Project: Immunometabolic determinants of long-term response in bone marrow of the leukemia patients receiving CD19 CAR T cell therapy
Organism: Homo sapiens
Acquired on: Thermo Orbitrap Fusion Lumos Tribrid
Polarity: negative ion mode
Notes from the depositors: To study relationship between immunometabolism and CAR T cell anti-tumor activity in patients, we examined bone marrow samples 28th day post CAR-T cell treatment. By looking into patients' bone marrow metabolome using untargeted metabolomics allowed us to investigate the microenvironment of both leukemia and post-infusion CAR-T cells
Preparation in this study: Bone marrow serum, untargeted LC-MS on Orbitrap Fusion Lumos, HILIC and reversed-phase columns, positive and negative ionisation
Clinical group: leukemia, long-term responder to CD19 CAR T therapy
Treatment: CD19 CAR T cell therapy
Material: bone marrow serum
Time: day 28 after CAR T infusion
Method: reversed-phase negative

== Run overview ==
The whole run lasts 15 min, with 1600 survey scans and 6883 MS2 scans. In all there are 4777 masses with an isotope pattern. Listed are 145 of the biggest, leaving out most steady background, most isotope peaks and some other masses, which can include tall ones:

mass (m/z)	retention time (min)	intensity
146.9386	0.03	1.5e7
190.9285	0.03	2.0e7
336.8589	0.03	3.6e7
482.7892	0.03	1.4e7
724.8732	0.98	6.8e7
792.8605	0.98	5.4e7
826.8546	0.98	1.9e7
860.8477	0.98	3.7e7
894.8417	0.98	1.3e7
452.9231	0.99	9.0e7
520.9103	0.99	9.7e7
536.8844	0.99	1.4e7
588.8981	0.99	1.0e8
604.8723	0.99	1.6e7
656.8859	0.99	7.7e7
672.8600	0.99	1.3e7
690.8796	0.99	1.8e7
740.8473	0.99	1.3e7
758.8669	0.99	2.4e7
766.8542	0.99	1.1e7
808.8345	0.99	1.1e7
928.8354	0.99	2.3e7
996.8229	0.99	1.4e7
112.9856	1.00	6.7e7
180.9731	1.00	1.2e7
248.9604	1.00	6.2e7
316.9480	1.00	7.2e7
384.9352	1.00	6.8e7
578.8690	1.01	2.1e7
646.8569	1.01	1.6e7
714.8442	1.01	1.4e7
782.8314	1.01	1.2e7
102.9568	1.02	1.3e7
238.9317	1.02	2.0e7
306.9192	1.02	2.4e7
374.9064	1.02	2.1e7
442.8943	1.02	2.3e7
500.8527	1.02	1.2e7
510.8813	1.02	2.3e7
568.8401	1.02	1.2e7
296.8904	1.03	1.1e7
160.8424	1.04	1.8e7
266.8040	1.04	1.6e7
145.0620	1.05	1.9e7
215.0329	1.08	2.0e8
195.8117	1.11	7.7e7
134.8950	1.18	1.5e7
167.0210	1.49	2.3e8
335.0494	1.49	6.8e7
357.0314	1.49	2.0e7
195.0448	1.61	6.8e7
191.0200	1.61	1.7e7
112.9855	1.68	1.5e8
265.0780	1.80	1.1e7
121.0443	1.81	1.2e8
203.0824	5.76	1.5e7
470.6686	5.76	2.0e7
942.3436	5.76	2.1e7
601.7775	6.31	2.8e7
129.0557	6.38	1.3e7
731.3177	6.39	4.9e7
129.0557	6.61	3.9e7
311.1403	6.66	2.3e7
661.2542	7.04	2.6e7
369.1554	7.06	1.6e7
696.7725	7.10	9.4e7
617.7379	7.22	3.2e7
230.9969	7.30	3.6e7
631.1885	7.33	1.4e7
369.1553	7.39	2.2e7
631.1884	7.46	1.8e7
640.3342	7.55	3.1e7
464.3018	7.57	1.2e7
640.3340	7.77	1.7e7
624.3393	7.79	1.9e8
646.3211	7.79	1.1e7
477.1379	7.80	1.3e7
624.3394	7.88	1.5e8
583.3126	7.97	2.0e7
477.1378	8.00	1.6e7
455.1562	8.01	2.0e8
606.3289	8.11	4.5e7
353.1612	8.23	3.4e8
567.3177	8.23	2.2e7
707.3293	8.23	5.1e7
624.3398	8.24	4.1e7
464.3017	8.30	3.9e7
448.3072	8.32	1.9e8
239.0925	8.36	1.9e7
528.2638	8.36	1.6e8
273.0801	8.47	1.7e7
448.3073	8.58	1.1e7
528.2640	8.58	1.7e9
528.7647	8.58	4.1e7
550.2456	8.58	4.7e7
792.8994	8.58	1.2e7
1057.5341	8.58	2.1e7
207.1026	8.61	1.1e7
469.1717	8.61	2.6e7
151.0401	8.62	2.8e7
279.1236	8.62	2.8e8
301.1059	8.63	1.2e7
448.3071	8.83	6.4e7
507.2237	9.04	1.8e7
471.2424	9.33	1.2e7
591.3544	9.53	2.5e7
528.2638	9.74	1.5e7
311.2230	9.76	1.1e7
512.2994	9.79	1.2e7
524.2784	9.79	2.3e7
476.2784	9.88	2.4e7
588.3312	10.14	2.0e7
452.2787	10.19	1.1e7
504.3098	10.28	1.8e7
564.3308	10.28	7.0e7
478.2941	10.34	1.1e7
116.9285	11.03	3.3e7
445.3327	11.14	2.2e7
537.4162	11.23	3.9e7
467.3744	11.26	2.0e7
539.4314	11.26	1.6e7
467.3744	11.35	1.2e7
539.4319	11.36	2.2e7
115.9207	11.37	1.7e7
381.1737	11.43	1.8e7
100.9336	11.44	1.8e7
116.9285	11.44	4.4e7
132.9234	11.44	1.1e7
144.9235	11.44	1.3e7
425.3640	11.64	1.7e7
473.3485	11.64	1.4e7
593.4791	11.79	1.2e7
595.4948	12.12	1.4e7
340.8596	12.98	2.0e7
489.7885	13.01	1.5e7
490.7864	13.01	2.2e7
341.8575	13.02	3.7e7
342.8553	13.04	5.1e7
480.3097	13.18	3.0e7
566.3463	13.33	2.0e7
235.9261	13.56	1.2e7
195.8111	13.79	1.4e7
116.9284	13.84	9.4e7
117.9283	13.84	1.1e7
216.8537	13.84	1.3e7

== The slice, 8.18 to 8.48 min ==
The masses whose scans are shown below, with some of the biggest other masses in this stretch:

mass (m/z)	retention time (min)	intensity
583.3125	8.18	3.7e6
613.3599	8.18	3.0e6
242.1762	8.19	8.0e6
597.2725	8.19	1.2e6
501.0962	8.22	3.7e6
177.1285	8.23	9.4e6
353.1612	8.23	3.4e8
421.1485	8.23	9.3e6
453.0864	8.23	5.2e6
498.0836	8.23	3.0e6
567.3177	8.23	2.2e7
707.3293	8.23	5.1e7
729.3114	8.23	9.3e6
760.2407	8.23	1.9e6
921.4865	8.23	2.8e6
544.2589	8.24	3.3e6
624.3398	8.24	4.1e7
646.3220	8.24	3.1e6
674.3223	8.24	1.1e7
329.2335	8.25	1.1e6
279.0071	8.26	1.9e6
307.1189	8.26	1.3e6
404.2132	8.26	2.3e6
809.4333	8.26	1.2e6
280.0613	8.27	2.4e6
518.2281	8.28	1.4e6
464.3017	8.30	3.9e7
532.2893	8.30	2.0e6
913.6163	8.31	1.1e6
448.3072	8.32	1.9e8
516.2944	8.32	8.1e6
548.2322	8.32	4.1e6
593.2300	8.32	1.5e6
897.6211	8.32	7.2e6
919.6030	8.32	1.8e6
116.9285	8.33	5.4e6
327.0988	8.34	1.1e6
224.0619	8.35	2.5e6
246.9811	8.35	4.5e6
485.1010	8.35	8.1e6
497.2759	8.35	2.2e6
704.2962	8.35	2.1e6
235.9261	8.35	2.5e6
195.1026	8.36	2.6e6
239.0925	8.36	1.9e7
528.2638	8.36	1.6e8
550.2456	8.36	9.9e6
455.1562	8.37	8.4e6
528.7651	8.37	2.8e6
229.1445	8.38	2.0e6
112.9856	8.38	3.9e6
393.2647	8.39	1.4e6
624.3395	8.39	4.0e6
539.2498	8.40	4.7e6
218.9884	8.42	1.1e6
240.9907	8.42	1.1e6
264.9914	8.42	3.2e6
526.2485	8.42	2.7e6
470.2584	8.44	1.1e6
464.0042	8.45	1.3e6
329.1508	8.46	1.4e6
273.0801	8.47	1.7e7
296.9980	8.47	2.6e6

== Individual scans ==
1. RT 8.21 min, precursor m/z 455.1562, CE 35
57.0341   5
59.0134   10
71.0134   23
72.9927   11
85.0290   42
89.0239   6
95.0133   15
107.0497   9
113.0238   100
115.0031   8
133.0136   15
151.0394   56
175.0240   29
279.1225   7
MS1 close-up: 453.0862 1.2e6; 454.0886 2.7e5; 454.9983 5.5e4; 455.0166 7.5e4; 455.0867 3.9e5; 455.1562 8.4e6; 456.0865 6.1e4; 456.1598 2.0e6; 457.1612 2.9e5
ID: Likely formula C21H28O11 ([M-H]-, ion C21H27O11-).
Peaks: m/z 279.1225 C15H19O5- (loss of C6H8O6); m/z 175.0240 C6H7O6-; m/z 151.0394 C8H7O3-; m/z 133.0136 C4H5O5-; m/z 115.0031 C4H3O4-; m/z 113.0238 C5H5O3-; m/z 107.0497 C7H7O-; m/z 95.0133 C5H3O2-; m/z 89.0239 C3H5O3-; m/z 85.0290 C4H5O2-; m/z 72.9927 C2HO3-; m/z 71.0134 C3H3O2-; m/z 59.0134 C2H3O2-; m/z 57.0341 C3H5O-

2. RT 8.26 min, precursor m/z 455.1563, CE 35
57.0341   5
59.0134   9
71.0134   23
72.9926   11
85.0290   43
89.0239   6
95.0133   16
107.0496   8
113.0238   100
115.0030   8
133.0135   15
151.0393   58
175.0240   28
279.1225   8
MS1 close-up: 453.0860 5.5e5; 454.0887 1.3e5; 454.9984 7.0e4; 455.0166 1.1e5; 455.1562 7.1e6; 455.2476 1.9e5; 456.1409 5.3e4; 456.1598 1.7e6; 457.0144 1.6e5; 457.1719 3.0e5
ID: Likely formula C21H28O11 ([M-H]-, ion C21H27O11-).
Peaks: m/z 279.1225 C15H19O5- (loss of C6H8O6); m/z 175.0240 C6H7O6-; m/z 151.0393 C8H7O3-; m/z 133.0135 C4H5O5-; m/z 115.0030 C4H3O4-; m/z 113.0238 C5H5O3-; m/z 107.0496 C7H7O-; m/z 95.0133 C5H3O2-; m/z 89.0239 C3H5O3-; m/z 85.0290 C4H5O2-; m/z 72.9926 C2HO3-; m/z 71.0134 C3H3O2-; m/z 59.0134 C2H3O2-; m/z 57.0341 C3H5O-

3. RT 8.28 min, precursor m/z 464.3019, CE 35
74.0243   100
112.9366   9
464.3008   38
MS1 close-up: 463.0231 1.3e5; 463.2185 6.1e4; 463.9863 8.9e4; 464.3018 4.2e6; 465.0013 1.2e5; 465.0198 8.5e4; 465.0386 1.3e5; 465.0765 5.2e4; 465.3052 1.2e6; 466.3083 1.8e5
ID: [M-H]- of C26H43NO6; best candidate, uncertain: glycocholic acid, CC(CCC(=O)NCC(=O)O)C1CCC2C3C(O)CC4CC(O)CCC4(C)C3CC(O)C12C. Likely class: Steroids and steroid derivatives.
Ranked candidates for C26H43NO6 [M-H]-: 0.52 glycocholic acid, CC(CCC(=O)NCC(=O)O)C1CCC2C3C(O)CC4CC(O)CCC4(C)C3CC(O)C12C; 0.08 glycohyocholic acid, CC(CCC(=O)NCC(=O)O)C1CCC2C3C(O)C(O)C4CC(O)CCC4(C)C3CCC12C; 0.05 CC(CCC(=O)NCC(=O)O)C1CCC2C3CC(O)C4CC(O)CCC4(C)C3CC(O)C12C; 0.05 CC(CCC(=O)NCC(=O)O)C1CCC2C3(O)CCC4CC(O)CCC4(C)C3CC(O)C12C; 0.30 not listed
Peaks: m/z 464.3008 C26H42NO6- (precursor); m/z 74.0243 C2H4NO2-

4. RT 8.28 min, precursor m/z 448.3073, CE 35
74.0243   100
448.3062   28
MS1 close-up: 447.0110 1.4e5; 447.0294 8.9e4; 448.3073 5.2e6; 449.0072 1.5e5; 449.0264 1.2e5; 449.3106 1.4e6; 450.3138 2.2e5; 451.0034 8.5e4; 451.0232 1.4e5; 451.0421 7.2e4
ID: [M-H]- of C26H43NO5; a weak lead is glycodeoxycholic acid, CC(CCC(=O)NCC(=O)O)C1CCC2C3CCC4CC(O)CCC4(C)C3CC(O)C12C or something close to it. Likely class: Steroids and steroid derivatives.
Ranked candidates for C26H43NO5 [M-H]-: 0.48 glycodeoxycholic acid, CC(CCC(=O)NCC(=O)O)C1CCC2C3CCC4CC(O)CCC4(C)C3CC(O)C12C; 0.12 Glycohyodeoxycholic acid, CC(CCC(=O)NCC(=O)O)C1CCC2C3CC(O)C4CC(O)CCC4(C)C3CCC12C; 0.06 Glycoursodeoxycholic acid, CC(CCC(=O)NCC(=O)O)C1CCC2C3C(O)CC4CC(O)CCC4(C)C3CCC12C; 0.34 not listed
Peaks: m/z 448.3062 C26H42NO5- (precursor); m/z 74.0243 C2H4NO2-

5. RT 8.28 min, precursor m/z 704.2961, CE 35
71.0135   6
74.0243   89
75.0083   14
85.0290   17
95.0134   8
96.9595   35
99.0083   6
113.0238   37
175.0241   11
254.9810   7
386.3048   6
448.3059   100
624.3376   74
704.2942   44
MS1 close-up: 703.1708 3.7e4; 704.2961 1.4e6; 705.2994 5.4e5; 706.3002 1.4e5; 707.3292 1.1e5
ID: Likely formula C32H51NO14S ([M-H]-, ion C32H50NO14S-). Likely class: Steroids and steroid derivatives.
Ranked candidates for C32H51NO14S [M-H]-: 0.11 CC(CCC(=O)NCC(=O)O)C1CCC2C3C(O)CC4CC(OC5OC(C(=O)O)C(O)C(OS(=O)(=O)O)C5O)CCC4(C)C3CCC12C (in silico); 0.89 not listed
Peaks: m/z 704.2942 C32H50NO14S- (precursor); m/z 624.3376 C32H50NO11- (loss of SO3); m/z 448.3059 C26H42NO5-; m/z 386.3048 C25H40NO2-; m/z 254.9810 C6H7O9S-; m/z 175.0241 C6H7O6-; m/z 113.0238 C5H5O3-; m/z 99.0083 C4H3O3-; m/z 96.9595 HO4S-; m/z 95.0134 C5H3O2-; m/z 85.0290 C4H5O2-; m/z 75.0083 C2H3O3-; m/z 74.0243 C2H4NO2-; m/z 71.0135 C3H3O2-

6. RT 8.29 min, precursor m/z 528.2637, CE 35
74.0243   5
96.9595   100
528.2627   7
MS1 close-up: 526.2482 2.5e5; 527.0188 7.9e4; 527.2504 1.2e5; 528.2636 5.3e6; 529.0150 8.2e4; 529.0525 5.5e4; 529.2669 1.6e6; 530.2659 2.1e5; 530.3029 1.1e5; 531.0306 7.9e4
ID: Likely formula C26H43NO8S ([M-H]-, ion C26H42NO8S-).
Ranked candidates for C26H43NO8S [M-H]-: 0.22 CC(CCC(=O)NCC(=O)O)C1CCC2C3C(O)CC4CC(OS(=O)(=O)O)CCC4(C)C3CCC12C; 0.09 glycochenodeoxycholic acid 7-sulfate, CC(CCC(=O)NCC(=O)O)C1CCC2C3C(OS(=O)(=O)O)CC4CC(O)CCC4(C)C3CCC12C; 0.69 not listed
Peaks: m/z 528.2627 C26H42NO8S- (precursor); m/z 96.9595 HO4S-; m/z 74.0243 C2H4NO2-

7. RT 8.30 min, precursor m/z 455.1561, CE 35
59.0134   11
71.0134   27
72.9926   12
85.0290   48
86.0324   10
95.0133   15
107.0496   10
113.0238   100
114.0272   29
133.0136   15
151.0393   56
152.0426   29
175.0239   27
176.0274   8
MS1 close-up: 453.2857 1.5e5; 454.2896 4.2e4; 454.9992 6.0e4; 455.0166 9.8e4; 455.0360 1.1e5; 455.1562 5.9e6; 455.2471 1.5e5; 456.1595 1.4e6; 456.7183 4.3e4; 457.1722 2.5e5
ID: Likely formula C21H28O11 ([M-H]-, ion C21H27O11-).
Peaks: m/z 175.0239 C6H7O6-; m/z 151.0393 C8H7O3-; m/z 133.0136 C4H5O5-; m/z 113.0238 C5H5O3-; m/z 107.0496 C7H7O-; m/z 95.0133 C5H3O2-; m/z 85.0290 C4H5O2-; m/z 72.9926 C2HO3-; m/z 71.0134 C3H3O2-; m/z 59.0134 C2H3O2-

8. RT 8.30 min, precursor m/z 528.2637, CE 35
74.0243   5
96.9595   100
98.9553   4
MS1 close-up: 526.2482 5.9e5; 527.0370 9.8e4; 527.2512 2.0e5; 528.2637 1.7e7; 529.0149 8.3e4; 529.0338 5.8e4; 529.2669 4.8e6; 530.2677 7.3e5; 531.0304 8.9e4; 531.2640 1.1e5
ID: [M-H]- of C26H43NO8S; a weak lead is CC(CCC(=O)NCC(=O)O)C1CCC2C3C(O)CC4CC(OS(=O)(=O)O)CCC4(C)C3CCC12C or something close to it. Likely class: Steroids and steroid derivatives.
Ranked candidates for C26H43NO8S [M-H]-: 0.36 CC(CCC(=O)NCC(=O)O)C1CCC2C3C(O)CC4CC(OS(=O)(=O)O)CCC4(C)C3CCC12C; 0.05 glycochenodeoxycholic acid 7-sulfate, CC(CCC(=O)NCC(=O)O)C1CCC2C3C(OS(=O)(=O)O)CC4CC(O)CCC4(C)C3CCC12C; 0.04 glycodeoxycholic acid 3-sulfate, CC(CCC(=O)NCC(=O)O)C1CCC2C3CCC4CC(OS(=O)(=O)O)CCC4(C)C3CC(O)C12C; 0.55 not listed
Peaks: m/z 96.9595 HO4S-; m/z 74.0243 C2H4NO2-

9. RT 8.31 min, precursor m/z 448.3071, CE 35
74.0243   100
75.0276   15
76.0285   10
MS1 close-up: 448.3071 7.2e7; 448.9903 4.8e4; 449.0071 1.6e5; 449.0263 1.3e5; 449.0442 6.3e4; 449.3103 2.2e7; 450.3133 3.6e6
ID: [M-H]- of C26H43NO5; probably Glycoursodeoxycholic acid, CC(CCC(=O)NCC(=O)O)C1CCC2C3C(O)CC4CC(O)CCC4(C)C3CCC12C or a near isomer. Likely class: Steroids and steroid derivatives.
Peaks: m/z 74.0243 C2H4NO2-

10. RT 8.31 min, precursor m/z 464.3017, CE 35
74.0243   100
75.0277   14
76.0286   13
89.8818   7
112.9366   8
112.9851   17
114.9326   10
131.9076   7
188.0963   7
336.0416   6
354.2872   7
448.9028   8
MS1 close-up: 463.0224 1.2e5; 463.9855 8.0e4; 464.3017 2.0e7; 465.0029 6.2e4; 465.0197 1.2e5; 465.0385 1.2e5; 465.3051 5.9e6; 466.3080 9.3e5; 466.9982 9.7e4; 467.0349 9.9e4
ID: [M-H]- of C26H43NO6; probably glycocholic acid, CC(CCC(=O)NCC(=O)O)C1CCC2C3C(O)CC4CC(O)CCC4(C)C3CC(O)C12C or a near isomer. Likely class: Steroids and steroid derivatives. A better scan would help confirm this.
Ranked candidates for C26H43NO6 [M-H]-: 0.47 glycocholic acid, CC(CCC(=O)NCC(=O)O)C1CCC2C3C(O)CC4CC(O)CCC4(C)C3CC(O)C12C; 0.08 glycohyocholic acid, CC(CCC(=O)NCC(=O)O)C1CCC2C3C(O)C(O)C4CC(O)CCC4(C)C3CCC12C; 0.05 CC(CCC(=O)NCC(=O)O)C1CCC2C3CC(O)C4CC(O)CCC4(C)C3CC(O)C12C; 0.05 CC(CCC(=O)NCC(=O)O)C1CCC2C3(O)CCC4CC(O)CCC4(C)C3CC(O)C12C; 0.35 not listed
Peaks: m/z 74.0243 C2H4NO2-

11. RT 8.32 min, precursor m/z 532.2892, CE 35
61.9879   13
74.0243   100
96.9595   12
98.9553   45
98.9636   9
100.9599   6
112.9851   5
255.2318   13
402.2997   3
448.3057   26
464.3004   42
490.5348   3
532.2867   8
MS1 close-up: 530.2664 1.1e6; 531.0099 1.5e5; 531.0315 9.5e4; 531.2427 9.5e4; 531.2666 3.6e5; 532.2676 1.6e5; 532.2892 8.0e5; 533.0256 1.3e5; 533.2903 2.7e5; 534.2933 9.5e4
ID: Elutes with scan 10, and together they fit one molecule, C26H43NO6, as [M-H]- there and [M-H+HCOONa]- here. The ion is then C27H43NNaO8-.
Peaks: m/z 532.2867 C27H43NNaO8- (precursor); m/z 464.3004 C26H42NO6- (loss of CHNaO2); m/z 448.3057 C26H42NO5- (loss of CHNaO3); m/z 255.2318 C16H31O2-; m/z 112.9851 C2H2NaO4-; m/z 74.0243 C2H4NO2-

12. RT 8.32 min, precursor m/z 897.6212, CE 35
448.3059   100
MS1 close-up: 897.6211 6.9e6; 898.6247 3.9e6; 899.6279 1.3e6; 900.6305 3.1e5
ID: Appears at about the same time as scan 9, and the two masses fit one molecule, C26H43NO5, as [M-H]- there and [2M-H]- here. So this ion is probably C52H85N2O10-.
Peaks: m/z 448.3059 C26H42NO5-

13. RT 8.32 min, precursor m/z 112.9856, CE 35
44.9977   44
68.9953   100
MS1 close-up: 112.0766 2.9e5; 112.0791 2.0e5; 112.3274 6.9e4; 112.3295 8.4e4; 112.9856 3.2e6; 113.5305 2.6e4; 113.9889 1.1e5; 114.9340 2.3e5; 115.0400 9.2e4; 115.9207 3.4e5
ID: [M-H]- of C2HF3O2, probably Trifluoroacetic acid, O=C(O)C(F)(F)F. Likely class: Carboxylic acids and derivatives.
Ranked candidates for C2HF3O2 [M-H]-: 0.81 Trifluoroacetic acid, O=C(O)C(F)(F)F; 0.19 not listed
Peaks: m/z 68.9953 CF3- (loss of CO2)

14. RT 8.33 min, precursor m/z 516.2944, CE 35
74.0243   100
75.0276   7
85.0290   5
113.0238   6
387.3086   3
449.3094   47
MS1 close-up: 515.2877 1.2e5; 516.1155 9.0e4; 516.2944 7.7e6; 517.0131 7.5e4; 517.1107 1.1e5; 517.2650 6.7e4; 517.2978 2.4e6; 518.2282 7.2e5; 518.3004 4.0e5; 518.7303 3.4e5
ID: Elutes with scan 9, and together they fit one molecule, C26H43NO5, as [M-H]- there and [M-H+HCOONa]- here. [M-H+HCOONa]- of C26H43NO5; probably Glycoursodeoxycholic acid, CC(CCC(=O)NCC(=O)O)C1CCC2C3C(O)CC4CC(O)CCC4(C)C3CCC12C or a near isomer. Likely class: Steroids and steroid derivatives. Another ion of the same compound would help confirm this.
Peaks: m/z 113.0238 C5H5O3-; m/z 85.0290 C4H5O2-; m/z 74.0243 C2H4NO2-

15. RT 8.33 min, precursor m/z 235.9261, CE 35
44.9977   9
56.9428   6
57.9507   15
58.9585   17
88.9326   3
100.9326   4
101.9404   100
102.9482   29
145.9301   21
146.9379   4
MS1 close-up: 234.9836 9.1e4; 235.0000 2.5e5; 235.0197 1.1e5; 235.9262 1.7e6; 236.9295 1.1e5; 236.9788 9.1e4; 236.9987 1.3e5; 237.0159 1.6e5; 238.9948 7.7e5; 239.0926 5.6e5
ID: Reads as inorganic or metal-containing ion.

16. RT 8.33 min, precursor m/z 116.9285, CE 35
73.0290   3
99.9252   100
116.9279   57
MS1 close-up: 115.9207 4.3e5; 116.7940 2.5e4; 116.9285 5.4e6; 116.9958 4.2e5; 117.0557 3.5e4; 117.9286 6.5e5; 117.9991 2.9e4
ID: Reads as inorganic or metal-containing ion. A better scan would help confirm this.

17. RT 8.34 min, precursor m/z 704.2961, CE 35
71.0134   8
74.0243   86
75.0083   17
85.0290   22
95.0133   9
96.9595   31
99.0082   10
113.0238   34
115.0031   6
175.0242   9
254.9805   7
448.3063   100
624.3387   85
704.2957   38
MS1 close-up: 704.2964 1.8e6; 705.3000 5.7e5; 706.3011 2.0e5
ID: Likely formula C32H51NO14S ([M-H]-, ion C32H50NO14S-). Likely class: Steroids and steroid derivatives.
Ranked candidates for C32H51NO14S [M-H]-: 0.11 CC(CCC(=O)NCC(=O)O)C1CCC2C3C(O)CC4CC(OC5OC(C(=O)O)C(O)C(OS(=O)(=O)O)C5O)CCC4(C)C3CCC12C (in silico); 0.89 not listed
Peaks: m/z 704.2957 C32H50NO14S- (precursor); m/z 254.9805 C6H7O9S-; m/z 175.0242 C6H7O6-; m/z 115.0031 C4H3O4-; m/z 113.0238 C5H5O3-; m/z 99.0082 C4H3O3-; m/z 96.9595 HO4S-; m/z 95.0133 C5H3O2-; m/z 85.0290 C4H5O2-; m/z 75.0083 C2H3O3-; m/z 74.0243 C2H4NO2-; m/z 71.0134 C3H3O2-

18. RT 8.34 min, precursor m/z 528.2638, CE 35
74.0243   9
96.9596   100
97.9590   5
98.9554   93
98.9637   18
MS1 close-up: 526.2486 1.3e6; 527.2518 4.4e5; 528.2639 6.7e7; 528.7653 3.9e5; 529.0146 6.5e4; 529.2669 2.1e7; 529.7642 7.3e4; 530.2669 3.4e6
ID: [M-H]- of C26H43NO8S; a weak lead is CC(CCC(=O)NCC(=O)O)C1CCC2C3C(O)CC4CC(OS(=O)(=O)O)CCC4(C)C3CCC12C or something close to it. Some main peaks are unassigned, so the spectrum may be mixed.

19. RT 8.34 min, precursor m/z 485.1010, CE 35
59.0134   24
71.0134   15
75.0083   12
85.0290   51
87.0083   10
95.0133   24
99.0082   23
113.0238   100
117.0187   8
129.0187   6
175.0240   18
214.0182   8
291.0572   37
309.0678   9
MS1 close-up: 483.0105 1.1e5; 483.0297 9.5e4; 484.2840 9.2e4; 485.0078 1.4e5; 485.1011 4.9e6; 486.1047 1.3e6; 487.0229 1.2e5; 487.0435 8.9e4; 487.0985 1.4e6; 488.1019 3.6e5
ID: Likely formula C25H23ClO8 ([M-H]-, ion C25H22ClO8-).
Ranked candidates for C25H23ClO8 [M-H]-: 0.16 O=C(O)C1OC(Oc2ccc(C(O)(c3ccccc3)c3ccccc3Cl)cc2)C(O)C(O)C1O (in silico); 0.84 not listed
Peaks: m/z 309.0678 C19H14ClO2- (loss of C6H8O6); m/z 291.0572 C19H12ClO- (loss of C6H10O7); m/z 175.0240 C6H7O6-; m/z 129.0187 C5H5O4-; m/z 117.0187 C4H5O4-; m/z 113.0238 C5H5O3-; m/z 99.0082 C4H3O3-; m/z 95.0133 C5H3O2-; m/z 87.0083 C3H3O3-; m/z 85.0290 C4H5O2-; m/z 75.0083 C2H3O3-; m/z 71.0134 C3H3O2-; m/z 59.0134 C2H3O2-

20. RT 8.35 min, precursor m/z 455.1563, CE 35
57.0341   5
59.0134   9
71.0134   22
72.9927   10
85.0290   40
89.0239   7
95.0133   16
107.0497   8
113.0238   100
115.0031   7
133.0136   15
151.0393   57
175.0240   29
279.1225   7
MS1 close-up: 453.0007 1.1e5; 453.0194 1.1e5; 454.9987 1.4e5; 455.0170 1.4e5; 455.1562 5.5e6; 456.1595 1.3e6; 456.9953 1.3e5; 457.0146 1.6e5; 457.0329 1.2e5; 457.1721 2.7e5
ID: Likely formula C21H28O11 ([M-H]-, ion C21H27O11-).
Peaks: m/z 279.1225 C15H19O5- (loss of C6H8O6); m/z 175.0240 C6H7O6-; m/z 151.0393 C8H7O3-; m/z 133.0136 C4H5O5-; m/z 115.0031 C4H3O4-; m/z 113.0238 C5H5O3-; m/z 107.0497 C7H7O-; m/z 95.0133 C5H3O2-; m/z 89.0239 C3H5O3-; m/z 85.0290 C4H5O2-; m/z 72.9927 C2HO3-; m/z 71.0134 C3H3O2-; m/z 59.0134 C2H3O2-; m/z 57.0341 C3H5O-

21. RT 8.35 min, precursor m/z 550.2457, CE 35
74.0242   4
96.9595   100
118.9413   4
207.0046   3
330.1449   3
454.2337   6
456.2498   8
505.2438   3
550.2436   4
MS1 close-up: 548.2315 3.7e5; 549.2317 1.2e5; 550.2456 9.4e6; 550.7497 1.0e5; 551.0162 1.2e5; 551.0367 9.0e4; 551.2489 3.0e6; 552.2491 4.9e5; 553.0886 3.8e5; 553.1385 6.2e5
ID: Appears at about the same time as scan 8, and the two masses fit one molecule, C26H43NO8S, as [M-H]- there and [M+Na-2H]- here. That would make the ion C26H41NNaO8S-.
Peaks: m/z 550.2436 C26H41NNaO8S- (precursor); m/z 96.9595 HO4S-; m/z 74.0242 C2H4NO2-

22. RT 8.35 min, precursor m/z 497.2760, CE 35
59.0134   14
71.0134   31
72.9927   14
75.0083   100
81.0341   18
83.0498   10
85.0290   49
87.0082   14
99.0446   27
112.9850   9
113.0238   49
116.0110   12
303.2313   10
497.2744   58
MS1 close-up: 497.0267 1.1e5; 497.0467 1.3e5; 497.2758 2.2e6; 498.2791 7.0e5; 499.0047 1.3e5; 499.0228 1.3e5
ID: Likely formula C26H42O9 ([M-H]-, ion C26H41O9-).
Peaks: m/z 497.2744 C26H41O9- (precursor); m/z 303.2313 C20H31O2- (loss of C6H10O7); m/z 113.0238 C5H5O3-; m/z 99.0446 C5H7O2-; m/z 87.0082 C3H3O3-; m/z 85.0290 C4H5O2-; m/z 83.0498 C5H7O-; m/z 81.0341 C5H5O-; m/z 75.0083 C2H3O3-; m/z 72.9927 C2HO3-; m/z 71.0134 C3H3O2-; m/z 59.0134 C2H3O2-

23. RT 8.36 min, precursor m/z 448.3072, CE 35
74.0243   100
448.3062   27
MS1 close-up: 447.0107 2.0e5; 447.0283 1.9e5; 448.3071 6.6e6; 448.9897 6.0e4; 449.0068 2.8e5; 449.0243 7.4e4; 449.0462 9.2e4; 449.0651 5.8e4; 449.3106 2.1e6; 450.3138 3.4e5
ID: [M-H]- of C26H43NO5; probably Glycoursodeoxycholic acid, CC(CCC(=O)NCC(=O)O)C1CCC2C3C(O)CC4CC(O)CCC4(C)C3CCC12C or a near isomer. Likely class: Steroids and steroid derivatives.
Peaks: m/z 448.3062 C26H42NO5- (precursor); m/z 74.0243 C2H4NO2-

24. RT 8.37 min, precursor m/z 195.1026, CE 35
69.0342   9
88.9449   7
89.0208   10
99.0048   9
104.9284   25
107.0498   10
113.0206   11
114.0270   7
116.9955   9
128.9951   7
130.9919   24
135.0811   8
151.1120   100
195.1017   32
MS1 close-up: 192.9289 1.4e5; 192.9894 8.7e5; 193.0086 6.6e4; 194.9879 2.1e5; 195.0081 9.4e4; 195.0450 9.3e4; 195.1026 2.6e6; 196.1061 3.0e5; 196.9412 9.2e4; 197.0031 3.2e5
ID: Likely formula C11H16O3 ([M-H]-, ion C11H15O3-).
Ranked candidates for C11H16O3 [M-H]-: 0.09 CC12CCC(C(C(=O)O)C1=O)C2(C)C; 0.03 CC12CCC(C(=O)O)(CC1=O)C2(C)C; 0.03 Germicidin, CCc1c(O)cc(C(C)CC)oc1=O; 0.85 not listed
Peaks: m/z 195.1017 C11H15O3- (precursor); m/z 151.1120 C10H15O- (loss of CO2); m/z 135.0811 C9H11O- (loss of C2H4O2); m/z 107.0498 C7H7O- (loss of C4H8O2); m/z 69.0342 C4H5O- (loss of C7H10O2)

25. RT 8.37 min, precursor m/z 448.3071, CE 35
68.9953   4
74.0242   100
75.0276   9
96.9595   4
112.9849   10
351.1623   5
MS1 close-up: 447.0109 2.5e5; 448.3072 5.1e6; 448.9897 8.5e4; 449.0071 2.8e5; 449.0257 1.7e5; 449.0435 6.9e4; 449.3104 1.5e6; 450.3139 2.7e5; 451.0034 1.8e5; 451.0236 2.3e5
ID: [M-H]- of C26H43NO5; probably Glycoursodeoxycholic acid, CC(CCC(=O)NCC(=O)O)C1CCC2C3C(O)CC4CC(O)CCC4(C)C3CCC12C or a near isomer. Likely class: Steroids and steroid derivatives.
Peaks: m/z 74.0242 C2H4NO2-

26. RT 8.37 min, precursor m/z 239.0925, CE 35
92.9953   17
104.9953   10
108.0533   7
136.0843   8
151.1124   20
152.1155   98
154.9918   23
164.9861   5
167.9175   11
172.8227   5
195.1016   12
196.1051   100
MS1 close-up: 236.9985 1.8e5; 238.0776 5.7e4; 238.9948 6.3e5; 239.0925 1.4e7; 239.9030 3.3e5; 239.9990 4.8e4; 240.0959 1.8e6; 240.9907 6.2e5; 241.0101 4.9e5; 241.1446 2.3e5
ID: Likely formula C12H16O5 ([M-H]-, ion C12H15O5-). Some main peaks are unassigned, so the spectrum may be mixed.

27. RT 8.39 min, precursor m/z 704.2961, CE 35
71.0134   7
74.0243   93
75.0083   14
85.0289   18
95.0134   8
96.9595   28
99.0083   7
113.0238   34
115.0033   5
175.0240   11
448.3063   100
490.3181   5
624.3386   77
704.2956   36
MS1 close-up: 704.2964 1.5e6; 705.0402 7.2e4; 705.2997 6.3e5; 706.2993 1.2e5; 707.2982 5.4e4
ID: Likely formula C32H51NO14S ([M-H]-, ion C32H50NO14S-).
Ranked candidates for C32H51NO14S [M-H]-: 0.11 CC(CCC(=O)NCC(=O)O)C1CCC2C3C(O)CC4CC(OC5OC(C(=O)O)C(O)C(OS(=O)(=O)O)C5O)CCC4(C)C3CCC12C (in silico); 0.89 not listed
Peaks: m/z 704.2956 C32H50NO14S- (precursor); m/z 175.0240 C6H7O6-; m/z 115.0033 C4H3O4-; m/z 113.0238 C5H5O3-; m/z 99.0083 C4H3O3-; m/z 96.9595 HO4S-; m/z 95.0134 C5H3O2-; m/z 85.0289 C4H5O2-; m/z 75.0083 C2H3O3-; m/z 74.0243 C2H4NO2-; m/z 71.0134 C3H3O2-

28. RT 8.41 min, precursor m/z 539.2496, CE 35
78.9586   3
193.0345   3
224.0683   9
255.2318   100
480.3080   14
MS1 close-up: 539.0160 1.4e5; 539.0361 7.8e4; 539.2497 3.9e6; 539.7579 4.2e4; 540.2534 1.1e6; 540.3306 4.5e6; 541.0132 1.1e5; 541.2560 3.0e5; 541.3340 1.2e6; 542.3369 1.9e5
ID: Likely formula C27H40O11 ([M-H]-, ion C27H39O11-). A better scan would help confirm this.
Peaks: m/z 255.2318 C16H31O2-

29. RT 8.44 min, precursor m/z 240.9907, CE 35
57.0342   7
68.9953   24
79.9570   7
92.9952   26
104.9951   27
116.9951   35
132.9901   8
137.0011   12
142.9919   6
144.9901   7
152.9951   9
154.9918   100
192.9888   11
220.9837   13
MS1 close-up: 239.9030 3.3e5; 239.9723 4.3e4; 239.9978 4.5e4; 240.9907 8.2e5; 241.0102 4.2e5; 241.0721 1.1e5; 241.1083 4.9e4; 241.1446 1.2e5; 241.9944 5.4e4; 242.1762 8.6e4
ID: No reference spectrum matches. Formula: undetermined. Losses from the precursor: HF to 220.9837.

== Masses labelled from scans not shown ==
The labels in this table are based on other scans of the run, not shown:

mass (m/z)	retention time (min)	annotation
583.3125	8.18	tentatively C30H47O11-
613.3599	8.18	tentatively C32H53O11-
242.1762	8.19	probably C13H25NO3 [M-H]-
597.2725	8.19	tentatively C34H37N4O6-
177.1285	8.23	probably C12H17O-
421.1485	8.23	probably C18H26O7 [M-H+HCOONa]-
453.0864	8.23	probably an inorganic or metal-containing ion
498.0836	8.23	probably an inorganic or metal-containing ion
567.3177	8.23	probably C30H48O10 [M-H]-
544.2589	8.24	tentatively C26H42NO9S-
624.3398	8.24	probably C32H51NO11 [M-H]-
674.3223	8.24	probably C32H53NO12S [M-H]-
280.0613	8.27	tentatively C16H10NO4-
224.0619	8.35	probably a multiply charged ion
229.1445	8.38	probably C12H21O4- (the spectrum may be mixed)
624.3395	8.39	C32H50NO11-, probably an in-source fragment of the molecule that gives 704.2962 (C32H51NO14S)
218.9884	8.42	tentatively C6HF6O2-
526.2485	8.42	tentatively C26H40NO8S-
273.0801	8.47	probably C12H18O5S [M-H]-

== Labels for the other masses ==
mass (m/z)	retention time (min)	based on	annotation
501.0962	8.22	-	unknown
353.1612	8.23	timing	probably [M-H]- of the molecule that gives 421.1485 (C18H26O7)
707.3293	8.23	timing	probably [2M-H]- of the molecule that gives 421.1485 (C18H26O7)
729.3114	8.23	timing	probably [2M+Na-2H]- of the molecule that gives 421.1485 (C18H26O7)
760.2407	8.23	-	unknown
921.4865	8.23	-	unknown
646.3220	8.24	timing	probably [M+Na-2H]- of the molecule that gives 624.3398 (C32H51NO11)
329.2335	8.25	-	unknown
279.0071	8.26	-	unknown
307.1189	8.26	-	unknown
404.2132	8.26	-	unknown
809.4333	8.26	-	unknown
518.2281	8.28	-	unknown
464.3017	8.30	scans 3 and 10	likely glycocholic acid or an isomer, C26H43NO6 [M-H]-
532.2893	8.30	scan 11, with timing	probably [M-H+HCOONa]- of the molecule that gives 464.3017 (likely glycocholic acid or an isomer)
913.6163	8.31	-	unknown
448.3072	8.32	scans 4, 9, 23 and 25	likely Glycoursodeoxycholic acid or an isomer, C26H43NO5 [M-H]-
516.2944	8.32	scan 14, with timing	probably [M-H+HCOONa]- of the molecule that gives 448.3072 (likely Glycoursodeoxycholic acid or an isomer)
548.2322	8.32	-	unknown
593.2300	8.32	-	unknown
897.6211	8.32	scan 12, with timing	probably [2M-H]- of the molecule that gives 448.3072 (likely Glycoursodeoxycholic acid or an isomer)
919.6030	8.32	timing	probably [2M+Na-2H]- of the molecule that gives 448.3072 (likely Glycoursodeoxycholic acid or an isomer)
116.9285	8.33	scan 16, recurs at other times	probably an inorganic or metal-containing ion (perhaps background, or a peak's tail)
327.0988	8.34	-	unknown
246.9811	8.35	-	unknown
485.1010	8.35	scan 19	probably C25H23ClO8 [M-H]-
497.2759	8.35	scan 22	probably C26H42O9 [M-H]-
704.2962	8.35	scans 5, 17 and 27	probably C32H51NO14S [M-H]-
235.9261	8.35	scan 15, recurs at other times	probably an inorganic or metal-containing ion (perhaps background, or a peak's tail)
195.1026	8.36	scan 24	probably C11H16O3 [M-H]-
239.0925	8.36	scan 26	probably C12H16O5 [M-H]- (the spectrum may be mixed)
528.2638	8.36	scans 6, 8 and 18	tentatively CC(CCC(=O)NCC(=O)O)C1CCC2C3C(O)CC4CC(OS(=O)(=O)O)CCC4(C)C3CCC12C or an isomer, C26H43NO8S [M-H]-
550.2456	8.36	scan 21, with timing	probably [M+Na-2H]- of the molecule that gives 528.2638 (C26H43NO8S)
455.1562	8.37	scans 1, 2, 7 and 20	probably C21H28O11 [M-H]-
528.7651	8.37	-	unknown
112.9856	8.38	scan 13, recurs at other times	likely Trifluoroacetic acid, C2HF3O2 [M-H]-, usually a lab contaminant (perhaps background, or a peak's tail)
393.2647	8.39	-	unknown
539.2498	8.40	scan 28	probably C27H40O11 [M-H]-
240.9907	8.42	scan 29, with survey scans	probably an isotope peak of 238.9948
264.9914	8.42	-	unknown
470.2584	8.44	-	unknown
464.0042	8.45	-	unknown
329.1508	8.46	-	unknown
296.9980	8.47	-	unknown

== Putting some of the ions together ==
- At 8.23 min, 4 masses probably come from one molecule, C18H26O7: 421.1485 [M-H+HCOONa]-, 353.1612 [M-H]-, 707.3293 [2M-H]- and 729.3114 [2M+Na-2H]-.
- At 8.24 min, 2 masses probably come from one molecule, C32H51NO11: 624.3398 [M-H]- and 646.3220 [M+Na-2H]-.
- At 8.30 min, 2 masses probably come from one molecule, likely glycocholic acid or an isomer (C26H43NO6): 464.3017 [M-H]- and 532.2893 [M-H+HCOONa]-.
- At 8.32 min, 4 masses probably come from one molecule, likely Glycoursodeoxycholic acid or an isomer (C26H43NO5): 448.3072 [M-H]-, 516.2944 [M-H+HCOONa]-, 897.6211 [2M-H]- and 919.6030 [2M+Na-2H]-.
- At 8.35 min, 2 masses probably come from one molecule, C32H51NO14S: 704.2962 [M-H]- and 624.3395 fragment.
- At 8.36 min, 2 masses probably come from one molecule, tentatively CC(CCC(=O)NCC(=O)O)C1CCC2C3C(O)CC4CC(OS(=O)(=O)O)CCC4(C)C3CCC12C or an isomer (C26H43NO8S): 528.2638 [M-H]- and 550.2456 [M+Na-2H]-.